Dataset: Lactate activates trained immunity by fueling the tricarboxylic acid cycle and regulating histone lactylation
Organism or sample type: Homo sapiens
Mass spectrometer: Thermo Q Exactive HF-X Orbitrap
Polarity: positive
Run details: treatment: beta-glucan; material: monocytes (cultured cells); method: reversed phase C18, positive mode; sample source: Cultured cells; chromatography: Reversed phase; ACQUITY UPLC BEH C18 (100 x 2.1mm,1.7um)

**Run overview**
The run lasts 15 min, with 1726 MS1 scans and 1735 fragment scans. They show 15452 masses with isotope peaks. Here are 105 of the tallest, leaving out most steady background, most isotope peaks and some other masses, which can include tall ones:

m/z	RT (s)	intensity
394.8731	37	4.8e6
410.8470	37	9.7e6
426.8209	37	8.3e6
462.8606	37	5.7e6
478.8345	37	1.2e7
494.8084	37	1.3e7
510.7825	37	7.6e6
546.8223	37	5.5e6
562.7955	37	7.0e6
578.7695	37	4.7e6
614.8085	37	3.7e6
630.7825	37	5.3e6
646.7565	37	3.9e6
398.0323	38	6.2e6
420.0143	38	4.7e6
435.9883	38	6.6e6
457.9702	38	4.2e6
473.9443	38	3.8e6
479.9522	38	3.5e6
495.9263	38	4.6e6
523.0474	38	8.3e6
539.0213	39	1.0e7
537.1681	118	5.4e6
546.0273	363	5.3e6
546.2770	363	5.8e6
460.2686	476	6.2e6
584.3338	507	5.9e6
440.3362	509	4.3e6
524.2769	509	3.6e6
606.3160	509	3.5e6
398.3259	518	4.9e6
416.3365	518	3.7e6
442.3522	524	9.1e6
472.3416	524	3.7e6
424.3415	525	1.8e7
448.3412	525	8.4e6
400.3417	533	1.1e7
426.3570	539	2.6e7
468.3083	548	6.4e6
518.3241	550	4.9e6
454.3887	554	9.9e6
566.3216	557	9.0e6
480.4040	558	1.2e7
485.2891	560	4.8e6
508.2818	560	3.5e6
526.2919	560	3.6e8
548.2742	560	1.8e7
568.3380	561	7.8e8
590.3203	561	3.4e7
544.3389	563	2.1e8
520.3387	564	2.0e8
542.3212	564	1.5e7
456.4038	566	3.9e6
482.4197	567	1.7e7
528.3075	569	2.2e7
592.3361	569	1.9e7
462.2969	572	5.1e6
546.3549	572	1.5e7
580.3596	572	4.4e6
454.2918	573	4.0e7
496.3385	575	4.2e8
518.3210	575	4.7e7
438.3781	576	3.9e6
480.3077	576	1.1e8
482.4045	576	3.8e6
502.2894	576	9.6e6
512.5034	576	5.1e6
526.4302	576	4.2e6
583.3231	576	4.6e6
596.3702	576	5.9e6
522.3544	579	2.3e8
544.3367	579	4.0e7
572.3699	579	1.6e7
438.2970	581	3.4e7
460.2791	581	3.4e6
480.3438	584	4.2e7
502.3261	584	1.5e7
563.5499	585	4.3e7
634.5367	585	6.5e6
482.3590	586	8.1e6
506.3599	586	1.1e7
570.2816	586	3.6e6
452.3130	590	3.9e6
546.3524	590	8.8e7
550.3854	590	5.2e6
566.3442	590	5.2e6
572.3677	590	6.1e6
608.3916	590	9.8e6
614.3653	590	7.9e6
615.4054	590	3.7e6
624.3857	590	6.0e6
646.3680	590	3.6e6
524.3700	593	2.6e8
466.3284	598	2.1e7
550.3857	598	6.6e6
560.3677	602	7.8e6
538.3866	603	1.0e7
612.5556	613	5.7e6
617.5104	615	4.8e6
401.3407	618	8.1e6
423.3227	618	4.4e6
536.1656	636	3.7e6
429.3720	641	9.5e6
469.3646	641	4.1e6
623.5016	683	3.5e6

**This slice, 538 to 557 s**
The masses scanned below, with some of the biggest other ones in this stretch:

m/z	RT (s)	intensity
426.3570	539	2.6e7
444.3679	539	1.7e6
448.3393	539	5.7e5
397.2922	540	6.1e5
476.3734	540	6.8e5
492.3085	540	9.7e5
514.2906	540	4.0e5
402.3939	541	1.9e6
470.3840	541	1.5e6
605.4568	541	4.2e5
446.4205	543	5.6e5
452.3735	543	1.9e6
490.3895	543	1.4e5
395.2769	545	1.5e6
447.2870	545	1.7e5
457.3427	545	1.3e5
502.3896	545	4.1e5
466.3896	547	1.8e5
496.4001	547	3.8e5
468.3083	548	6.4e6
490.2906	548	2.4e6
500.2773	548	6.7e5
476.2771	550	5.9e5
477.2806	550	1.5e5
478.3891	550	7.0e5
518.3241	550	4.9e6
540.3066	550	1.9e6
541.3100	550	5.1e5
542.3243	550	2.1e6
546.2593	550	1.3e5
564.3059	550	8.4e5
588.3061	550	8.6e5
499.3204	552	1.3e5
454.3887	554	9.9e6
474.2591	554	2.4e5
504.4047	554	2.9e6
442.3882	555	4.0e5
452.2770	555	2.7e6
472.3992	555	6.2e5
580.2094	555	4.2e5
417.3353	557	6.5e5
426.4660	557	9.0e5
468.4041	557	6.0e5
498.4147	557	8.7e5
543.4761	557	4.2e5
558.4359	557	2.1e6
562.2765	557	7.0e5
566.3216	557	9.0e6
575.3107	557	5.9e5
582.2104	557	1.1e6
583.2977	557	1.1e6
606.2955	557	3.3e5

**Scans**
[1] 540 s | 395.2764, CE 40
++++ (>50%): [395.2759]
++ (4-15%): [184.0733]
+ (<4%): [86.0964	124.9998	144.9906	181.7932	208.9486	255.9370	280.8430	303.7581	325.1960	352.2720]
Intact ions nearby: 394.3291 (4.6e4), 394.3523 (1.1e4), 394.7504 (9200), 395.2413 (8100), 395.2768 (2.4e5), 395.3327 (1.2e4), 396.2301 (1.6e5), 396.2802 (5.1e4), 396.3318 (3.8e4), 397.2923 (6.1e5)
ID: Mass differences fit HNCO to 352.2720. Small ions: 86.0964 C5H12N+. No formula scored well. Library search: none.

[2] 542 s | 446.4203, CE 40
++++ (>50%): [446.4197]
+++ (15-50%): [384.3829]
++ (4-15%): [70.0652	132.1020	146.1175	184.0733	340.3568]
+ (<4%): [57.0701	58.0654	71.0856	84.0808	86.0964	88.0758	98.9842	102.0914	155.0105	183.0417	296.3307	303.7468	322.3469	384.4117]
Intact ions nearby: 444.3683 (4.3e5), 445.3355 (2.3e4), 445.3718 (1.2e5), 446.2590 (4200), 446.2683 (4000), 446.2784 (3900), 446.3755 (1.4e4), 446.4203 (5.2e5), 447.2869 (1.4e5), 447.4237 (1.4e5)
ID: Tentatively CCCCCCCCCCCCCCCCCCN(CCOCCO)CCOCCO or a related isomer (C26H55NO4, [M+H]+). Class: Organonitrogen compounds.
Annotated peaks:
- 57.0701: C4H9+
- 70.0652: C4H8N+
- 84.0808: C5H10N+
- 86.0964: C5H12N+
- 88.0758: C4H10NO+
- 102.0914: C5H12NO+
- 132.1020: C6H14NO2+
- 146.1175: C7H16NO2+
- 296.3307: C20H42N+
- 340.3568: C22H46NO+
- 384.3829: C24H50NO2+
- 446.4197: C26H56NO4+ precursor

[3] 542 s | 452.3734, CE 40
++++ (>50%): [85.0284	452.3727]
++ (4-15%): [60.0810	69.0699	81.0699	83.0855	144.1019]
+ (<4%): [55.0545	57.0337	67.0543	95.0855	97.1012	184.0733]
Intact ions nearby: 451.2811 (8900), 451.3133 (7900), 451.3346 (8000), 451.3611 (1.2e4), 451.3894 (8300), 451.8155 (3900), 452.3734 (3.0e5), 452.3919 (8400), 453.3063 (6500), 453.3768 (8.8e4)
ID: [M]+ of C27H50NO4. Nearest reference: CAR 20:2; the fit is partial. The chain is known only by its carbons and double bonds.
Annotated peaks:
- 81.0699: C6H9+
- 85.0284: C4H5O2+
- 95.0855: C7H11+
- 452.3727: C27H50NO4+ precursor

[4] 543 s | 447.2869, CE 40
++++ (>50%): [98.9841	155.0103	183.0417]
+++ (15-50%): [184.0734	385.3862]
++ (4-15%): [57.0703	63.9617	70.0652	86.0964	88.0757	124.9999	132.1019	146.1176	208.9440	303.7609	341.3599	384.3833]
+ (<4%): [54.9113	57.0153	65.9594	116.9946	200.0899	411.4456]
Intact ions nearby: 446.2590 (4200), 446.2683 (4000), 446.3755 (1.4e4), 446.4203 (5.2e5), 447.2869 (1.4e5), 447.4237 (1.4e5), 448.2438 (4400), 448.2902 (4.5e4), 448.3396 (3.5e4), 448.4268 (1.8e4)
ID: Small ions: 146.1176 C7H16NO2+, 132.1019 C6H14NO2+, 88.0757 C4H10NO+, 86.0964 C5H12N+, 70.0652 C4H8N+. No formula scored well. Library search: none. The spectrum may be mixed.

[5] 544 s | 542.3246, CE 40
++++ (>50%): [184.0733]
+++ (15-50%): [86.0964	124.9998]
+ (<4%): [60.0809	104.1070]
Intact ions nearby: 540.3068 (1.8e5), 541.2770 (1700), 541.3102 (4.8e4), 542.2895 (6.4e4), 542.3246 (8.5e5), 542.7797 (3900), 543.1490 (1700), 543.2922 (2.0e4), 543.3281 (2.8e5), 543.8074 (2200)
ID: LPC 20:5, C28H48NO7P, [M+H]+; lysophosphatidylcholine by its class-specific fragments. Double-bond position and branching are not determined.
Annotated peaks:
- 86.0964: C5H12N+
- 124.9998: C2H6O4P+

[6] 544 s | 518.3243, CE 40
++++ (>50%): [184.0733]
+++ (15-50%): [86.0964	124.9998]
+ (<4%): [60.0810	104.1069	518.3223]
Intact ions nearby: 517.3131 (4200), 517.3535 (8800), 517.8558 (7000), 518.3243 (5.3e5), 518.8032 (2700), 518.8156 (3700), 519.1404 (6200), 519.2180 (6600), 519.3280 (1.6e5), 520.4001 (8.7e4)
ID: Fragments are those of a lysophosphatidylcholine. Mass fits LPC 18:3, C26H48NO7P, as [M+H]+.
Annotated peaks:
- 86.0964: C5H12N+
- 124.9998: C2H6O4P+
- 518.3223: C26H49NO7P+ precursor

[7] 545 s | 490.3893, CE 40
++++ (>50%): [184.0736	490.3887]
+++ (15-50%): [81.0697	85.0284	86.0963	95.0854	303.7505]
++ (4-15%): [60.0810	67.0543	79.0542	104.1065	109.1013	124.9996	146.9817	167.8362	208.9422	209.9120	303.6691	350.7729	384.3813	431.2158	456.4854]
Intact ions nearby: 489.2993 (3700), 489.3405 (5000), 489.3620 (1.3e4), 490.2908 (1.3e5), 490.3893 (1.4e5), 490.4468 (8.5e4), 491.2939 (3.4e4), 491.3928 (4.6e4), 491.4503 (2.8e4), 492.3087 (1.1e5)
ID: Candidate ion formulas, none certain: C30H52NO4+ 0.64. If right, neutral C30H51NO4, [M+H]+. Under C30H52NO4+: peaks explained: 109.1013 C8H13+, 104.1065 C5H14NO+, 95.0854 C7H11+, 86.0963 C5H12N+, 85.0284 C4H5O2+, 81.0697 C6H9+, 79.0542 C6H7+, 67.0543 C5H7+, 60.0810 C3H10N+. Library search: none. The spectrum may be mixed.

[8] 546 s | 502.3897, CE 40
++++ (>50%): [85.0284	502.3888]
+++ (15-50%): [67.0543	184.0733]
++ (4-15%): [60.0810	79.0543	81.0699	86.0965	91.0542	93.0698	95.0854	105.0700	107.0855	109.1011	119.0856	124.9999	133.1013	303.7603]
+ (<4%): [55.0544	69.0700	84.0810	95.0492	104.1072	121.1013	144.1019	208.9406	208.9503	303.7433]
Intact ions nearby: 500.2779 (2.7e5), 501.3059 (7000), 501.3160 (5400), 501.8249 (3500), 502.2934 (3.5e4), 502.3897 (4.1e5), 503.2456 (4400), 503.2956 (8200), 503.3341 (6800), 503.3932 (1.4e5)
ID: Candidate ion formulas, none certain: C31H52NO4+ 0.60. Under C31H52NO4+: fragment formulas: 144.1019 C7H14NO2+, 133.1013 C10H13+, 121.1013 C9H13+, 119.0856 C9H11+, 109.1011 C8H13+, 107.0855 C8H11+, 105.0700 C8H9+, 104.1072 C5H14NO+, 95.0854 C7H11+, 95.0492 C6H7O+, 93.0698 C7H9+, 91.0542 C7H7+, 86.0965 C5H12N+, 85.0284 C4H5O2+, 84.0810 C5H10N+, 81.0699 C6H9+, 79.0543 C6H7+, 69.0700 C5H9+, 67.0543 C5H7+, 60.0810 C3H10N+, 55.0544 C4H7+. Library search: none.

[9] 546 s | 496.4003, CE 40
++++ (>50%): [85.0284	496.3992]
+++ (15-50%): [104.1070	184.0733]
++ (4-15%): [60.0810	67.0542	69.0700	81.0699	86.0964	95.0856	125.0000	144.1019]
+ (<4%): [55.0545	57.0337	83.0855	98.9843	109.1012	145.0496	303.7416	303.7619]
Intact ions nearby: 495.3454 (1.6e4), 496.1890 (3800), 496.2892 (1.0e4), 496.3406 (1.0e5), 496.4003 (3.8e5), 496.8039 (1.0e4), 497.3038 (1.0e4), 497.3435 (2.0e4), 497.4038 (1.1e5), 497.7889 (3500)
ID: [M+H]+ of CAR 22:2;O, C29H53NO5 (rule-based lipid annotation).
Annotated peaks:
- 60.0810: C3H10N+
- 67.0542: C5H7+
- 69.0700: C5H9+
- 81.0699: C6H9+
- 85.0284: C4H5O2+
- 86.0964: C5H12N+
- 95.0856: C7H11+
- 104.1070: C5H14NO+
- 144.1019: C7H14NO2+
- 496.3992: C29H54NO5+ precursor

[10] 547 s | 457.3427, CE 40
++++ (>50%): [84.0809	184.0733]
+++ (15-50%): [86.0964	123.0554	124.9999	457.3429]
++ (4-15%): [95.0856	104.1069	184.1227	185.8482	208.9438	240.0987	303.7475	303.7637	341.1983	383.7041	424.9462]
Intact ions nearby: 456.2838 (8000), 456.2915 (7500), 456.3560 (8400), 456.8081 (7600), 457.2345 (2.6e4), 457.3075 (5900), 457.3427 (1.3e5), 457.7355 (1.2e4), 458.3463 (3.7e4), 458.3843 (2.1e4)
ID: Small ions: 123.0554 C6H7N2O+, 104.1069 C5H14NO+, 95.0856 C7H11+, 86.0964 C5H12N+, 84.0809 C5H10N+. No formula scored well. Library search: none.

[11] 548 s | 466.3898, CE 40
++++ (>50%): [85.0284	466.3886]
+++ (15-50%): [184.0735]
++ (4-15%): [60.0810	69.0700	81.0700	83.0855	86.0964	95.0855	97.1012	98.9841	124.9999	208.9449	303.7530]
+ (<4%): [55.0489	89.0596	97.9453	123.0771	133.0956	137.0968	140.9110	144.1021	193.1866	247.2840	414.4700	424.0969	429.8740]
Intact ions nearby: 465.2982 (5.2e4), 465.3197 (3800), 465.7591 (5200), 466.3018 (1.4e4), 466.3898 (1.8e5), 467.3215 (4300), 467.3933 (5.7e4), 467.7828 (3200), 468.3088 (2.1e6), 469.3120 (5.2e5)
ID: Small ions: 97.1012 C7H13+, 95.0855 C7H11+, 86.0964 C5H12N+, 85.0284 C4H5O2+, 83.0855 C6H11+, 69.0700 C5H9+, 60.0810 C3H10N+. No formula scored well. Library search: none.

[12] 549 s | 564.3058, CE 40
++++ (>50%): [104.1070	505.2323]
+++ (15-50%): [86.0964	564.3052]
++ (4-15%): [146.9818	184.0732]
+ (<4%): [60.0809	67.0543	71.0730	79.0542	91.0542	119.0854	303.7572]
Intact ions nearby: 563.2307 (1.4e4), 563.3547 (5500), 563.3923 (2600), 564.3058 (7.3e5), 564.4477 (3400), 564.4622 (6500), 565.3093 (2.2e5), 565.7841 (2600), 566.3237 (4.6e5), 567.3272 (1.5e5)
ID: Appears at about the same time as scan 5, and together they fit one molecule, C28H48NO7P, as [M+H]+ there and [M+Na]+ here. A weak lead: LPC 20:5, C28H48NO7P, [M+Na]+.
Annotated peaks:
- 86.0964: C5H12N+
- 104.1070: C5H14NO+
- 146.9818: C2H5NaO4P+
- 505.2323: C25H39NaO7P+
- 564.3052: C28H48NNaO7P+ precursor

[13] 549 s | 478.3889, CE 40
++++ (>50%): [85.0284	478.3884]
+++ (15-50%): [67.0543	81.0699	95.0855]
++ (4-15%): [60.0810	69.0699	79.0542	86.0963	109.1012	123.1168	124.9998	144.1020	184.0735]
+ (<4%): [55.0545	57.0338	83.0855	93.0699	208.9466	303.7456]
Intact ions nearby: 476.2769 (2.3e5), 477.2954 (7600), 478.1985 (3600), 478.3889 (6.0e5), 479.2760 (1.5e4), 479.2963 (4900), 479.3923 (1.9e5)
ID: CAR 22:3, C29H51NO4, [M+H]+; acylcarnitine by its class-specific fragments.
Annotated peaks:
- 60.0810: C3H10N+
- 67.0543: C5H7+
- 69.0699: C5H9+
- 79.0542: C6H7+
- 81.0699: C6H9+
- 85.0284: C4H5O2+
- 86.0963: C5H12N+
- 95.0855: C7H11+
- 109.1012: C8H13+
- 123.1168: C9H15+
- 144.1020: C7H14NO2+
- 478.3884: C29H52NO4+ precursor

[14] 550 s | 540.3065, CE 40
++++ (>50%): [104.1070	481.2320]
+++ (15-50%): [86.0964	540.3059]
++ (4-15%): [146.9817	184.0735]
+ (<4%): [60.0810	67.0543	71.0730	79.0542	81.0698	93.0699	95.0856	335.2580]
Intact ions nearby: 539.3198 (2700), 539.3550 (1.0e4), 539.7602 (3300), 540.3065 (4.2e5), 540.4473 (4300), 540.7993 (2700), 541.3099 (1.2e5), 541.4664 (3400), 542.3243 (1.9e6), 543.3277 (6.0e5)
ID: Elutes with scan 6, and the two masses fit one molecule, C26H48NO7P, as [M+H]+ there and [M+Na]+ here. So this ion is probably C26H48NNaO7P+.
Annotated peaks:
- 86.0964: C5H12N+
- 104.1070: C5H14NO+
- 146.9817: C2H5NaO4P+
- 481.2320: C23H39NaO7P+
- 540.3059: C26H48NNaO7P+ precursor

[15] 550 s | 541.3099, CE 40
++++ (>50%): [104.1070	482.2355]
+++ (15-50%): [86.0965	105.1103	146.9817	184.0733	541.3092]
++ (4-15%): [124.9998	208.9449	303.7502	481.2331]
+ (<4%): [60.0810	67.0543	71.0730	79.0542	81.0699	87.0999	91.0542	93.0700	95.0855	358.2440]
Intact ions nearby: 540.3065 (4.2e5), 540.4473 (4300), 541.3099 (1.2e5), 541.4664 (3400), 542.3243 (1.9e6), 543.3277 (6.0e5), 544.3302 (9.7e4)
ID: Probably LPC 18:3, C26H48NO7P, as [M+Na]+. What was isolated is the M+1 isotope of that ion.

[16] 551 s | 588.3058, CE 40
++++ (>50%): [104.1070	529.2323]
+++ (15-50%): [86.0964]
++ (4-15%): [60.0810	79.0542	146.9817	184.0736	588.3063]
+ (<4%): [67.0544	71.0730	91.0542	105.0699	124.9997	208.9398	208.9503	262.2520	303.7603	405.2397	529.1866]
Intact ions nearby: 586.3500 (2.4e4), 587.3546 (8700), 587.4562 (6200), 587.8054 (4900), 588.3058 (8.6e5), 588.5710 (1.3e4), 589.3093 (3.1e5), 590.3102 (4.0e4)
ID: A weak lead: LPC 22:7, C30H48NO7P, [M+Na]+.
Annotated peaks:
- 60.0810: C3H10N+
- 79.0542: C6H7+
- 86.0964: C5H12N+
- 104.1070: C5H14NO+
- 146.9817: C2H5NaO4P+
- 529.2323: C27H39NaO7P+
- 588.3063: C30H48NNaO7P+ precursor

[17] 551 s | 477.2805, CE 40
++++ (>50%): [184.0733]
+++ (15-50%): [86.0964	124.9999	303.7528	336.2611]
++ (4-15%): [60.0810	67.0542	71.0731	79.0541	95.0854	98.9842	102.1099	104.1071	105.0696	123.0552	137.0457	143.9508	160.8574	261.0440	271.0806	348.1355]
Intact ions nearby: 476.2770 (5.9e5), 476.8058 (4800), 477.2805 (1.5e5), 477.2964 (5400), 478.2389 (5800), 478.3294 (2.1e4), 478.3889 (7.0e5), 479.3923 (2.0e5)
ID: The ion is C23H43NO7P+. Class: Glycerophospholipids. What was isolated is the M+1 isotope of that ion.

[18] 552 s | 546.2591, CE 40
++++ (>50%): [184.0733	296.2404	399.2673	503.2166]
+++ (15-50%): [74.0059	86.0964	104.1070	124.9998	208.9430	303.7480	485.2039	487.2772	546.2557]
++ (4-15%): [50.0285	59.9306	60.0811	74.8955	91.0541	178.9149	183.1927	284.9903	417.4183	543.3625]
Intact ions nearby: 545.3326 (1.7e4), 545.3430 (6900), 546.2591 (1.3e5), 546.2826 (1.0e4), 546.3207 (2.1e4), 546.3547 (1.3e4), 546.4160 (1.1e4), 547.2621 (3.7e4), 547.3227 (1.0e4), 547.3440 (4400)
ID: Small ions: 104.1070 C5H14NO+, 91.0541 C7H7+, 86.0964 C5H12N+, 60.0811 C3H10N+. No formula scored well. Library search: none.

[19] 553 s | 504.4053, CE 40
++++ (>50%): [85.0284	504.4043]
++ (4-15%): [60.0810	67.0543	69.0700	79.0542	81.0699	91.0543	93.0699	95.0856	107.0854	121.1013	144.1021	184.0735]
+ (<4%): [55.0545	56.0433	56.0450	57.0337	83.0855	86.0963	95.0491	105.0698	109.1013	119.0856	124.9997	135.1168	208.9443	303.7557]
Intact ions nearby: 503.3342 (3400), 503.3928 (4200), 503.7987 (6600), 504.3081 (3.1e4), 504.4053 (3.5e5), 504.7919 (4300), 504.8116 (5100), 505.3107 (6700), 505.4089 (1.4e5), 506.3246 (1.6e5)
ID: Fragments are those of a acylcarnitine. Mass fits CAR 24:4, C31H53NO4, as [M+H]+.
Annotated peaks:
- 55.0545: C4H7+
- 60.0810: C3H10N+
- 67.0543: C5H7+
- 69.0700: C5H9+
- 79.0542: C6H7+
- 81.0699: C6H9+
- 85.0284: C4H5O2+
- 86.0963: C5H12N+
- 91.0543: C7H7+
- 93.0699: C7H9+
- 95.0491: C6H7O+
- 95.0856: C7H11+
- 107.0854: C8H11+
- 109.1013: C8H13+
- 121.1013: C9H13+
- 144.1021: C7H14NO2+
- 504.4043: C31H54NO4+ precursor

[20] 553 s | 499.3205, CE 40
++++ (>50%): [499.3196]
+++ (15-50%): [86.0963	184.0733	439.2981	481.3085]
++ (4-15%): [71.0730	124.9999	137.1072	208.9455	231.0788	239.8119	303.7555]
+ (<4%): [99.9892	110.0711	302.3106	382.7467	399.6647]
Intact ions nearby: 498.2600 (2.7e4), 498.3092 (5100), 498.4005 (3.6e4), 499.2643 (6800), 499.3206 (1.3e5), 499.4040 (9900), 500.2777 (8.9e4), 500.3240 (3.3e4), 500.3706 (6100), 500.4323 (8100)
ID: Small ions: 137.1072 C8H13N2+, 110.0711 C5H8N3+, 86.0963 C5H12N+. No formula scored well. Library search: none.

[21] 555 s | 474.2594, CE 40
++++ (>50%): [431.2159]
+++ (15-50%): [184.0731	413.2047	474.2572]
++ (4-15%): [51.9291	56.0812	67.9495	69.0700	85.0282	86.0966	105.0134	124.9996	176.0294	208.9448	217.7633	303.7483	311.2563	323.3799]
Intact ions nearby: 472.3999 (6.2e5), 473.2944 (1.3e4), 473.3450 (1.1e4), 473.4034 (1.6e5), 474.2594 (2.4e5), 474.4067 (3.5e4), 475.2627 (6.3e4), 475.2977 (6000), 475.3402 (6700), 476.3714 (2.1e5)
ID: A weak lead: LPE 16:1, C21H42NO7P, [M+Na]+. This ion alone may not settle the call.
Annotated peaks:
- 69.0700: C5H9+
- 85.0282: C4H5O2+
- 86.0966: C5H12N+
- 311.2563: C17H36NaO3+
- 413.2047: C19H35NaO6P+
- 431.2159: C19H37NaO7P+
- 474.2572: C21H42NNaO7P+ precursor

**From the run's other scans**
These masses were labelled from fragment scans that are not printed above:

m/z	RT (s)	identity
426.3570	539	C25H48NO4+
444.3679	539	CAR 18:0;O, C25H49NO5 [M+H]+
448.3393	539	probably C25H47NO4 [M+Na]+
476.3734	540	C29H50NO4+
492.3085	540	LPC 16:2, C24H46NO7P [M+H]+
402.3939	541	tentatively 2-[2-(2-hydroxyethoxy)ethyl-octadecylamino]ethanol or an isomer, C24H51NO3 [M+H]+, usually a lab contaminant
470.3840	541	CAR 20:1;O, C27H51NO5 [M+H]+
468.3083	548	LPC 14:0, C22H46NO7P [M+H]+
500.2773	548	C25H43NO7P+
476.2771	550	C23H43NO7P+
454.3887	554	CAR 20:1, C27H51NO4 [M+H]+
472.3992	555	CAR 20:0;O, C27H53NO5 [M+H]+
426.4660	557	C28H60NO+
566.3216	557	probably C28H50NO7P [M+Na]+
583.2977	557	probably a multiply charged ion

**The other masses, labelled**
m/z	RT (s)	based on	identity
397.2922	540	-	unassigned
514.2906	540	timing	probably [M+Na]+ of the molecule that gives 492.3085 (LPC 16:2)
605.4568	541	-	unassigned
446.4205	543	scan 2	tentatively CCCCCCCCCCCCCCCCCCN(CCOCCO)CCOCCO or an isomer, C26H55NO4 [M+H]+, usually a lab contaminant
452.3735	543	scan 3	tentatively CAR 20:2 or an isomer, C27H50NO4 [M]+
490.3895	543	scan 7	unassigned
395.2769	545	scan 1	unassigned
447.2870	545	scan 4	unassigned
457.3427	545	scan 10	unassigned
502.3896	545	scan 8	unassigned
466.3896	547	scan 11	unassigned
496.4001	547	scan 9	CAR 22:2;O, C29H53NO5 [M+H]+
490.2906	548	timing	probably [M+Na]+ of the molecule that gives 468.3083 (LPC 14:0)
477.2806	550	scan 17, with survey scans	probably an isotope peak of 476.2771
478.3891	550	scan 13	CAR 22:3, C29H51NO4 [M+H]+
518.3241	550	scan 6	LPC 18:3, C26H48NO7P [M+H]+
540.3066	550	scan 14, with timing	probably [M+Na]+ of the molecule that gives 518.3241 (LPC 18:3)
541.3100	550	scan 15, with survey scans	probably an isotope peak of 540.3066
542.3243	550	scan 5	LPC 20:5, C28H48NO7P [M+H]+
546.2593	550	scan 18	unassigned
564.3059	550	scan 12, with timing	probably [M+Na]+ of the molecule that gives 542.3243 (LPC 20:5)
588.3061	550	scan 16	tentatively LPC 22:7, C30H48NO7P [M+Na]+
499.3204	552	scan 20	unassigned
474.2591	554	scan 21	tentatively LPE 16:1, C21H42NO7P [M+Na]+
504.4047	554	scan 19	CAR 24:4, C31H53NO4 [M+H]+
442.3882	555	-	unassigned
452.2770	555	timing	probably [M+H]+ of the molecule that gives 474.2591 (tentatively LPE 16:1)
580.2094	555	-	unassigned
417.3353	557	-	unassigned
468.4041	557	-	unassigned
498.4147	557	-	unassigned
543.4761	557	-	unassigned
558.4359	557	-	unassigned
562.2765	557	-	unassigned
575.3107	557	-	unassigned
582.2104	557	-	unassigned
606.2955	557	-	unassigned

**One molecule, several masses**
- At 540 s, 2 masses probably come from one molecule, LPC 16:2 (C24H46NO7P): 492.3085 [M+H]+ and 514.2906 [M+Na]+.
- At 548 s, 2 masses probably come from one molecule, LPC 14:0 (C22H46NO7P): 468.3083 [M+H]+ and 490.2906 [M+Na]+.
- At 550 s, 2 masses probably come from one molecule, LPC 18:3 (C26H48NO7P): 518.3241 [M+H]+ and 540.3066 [M+Na]+.
- At 550 s, 2 masses probably come from one molecule, LPC 20:5 (C28H48NO7P): 542.3243 [M+H]+ and 564.3059 [M+Na]+.
- At 554 s, 2 masses probably come from one molecule, tentatively LPE 16:1 (C21H42NO7P): 474.2591 [M+Na]+ and 452.2770 [M+H]+.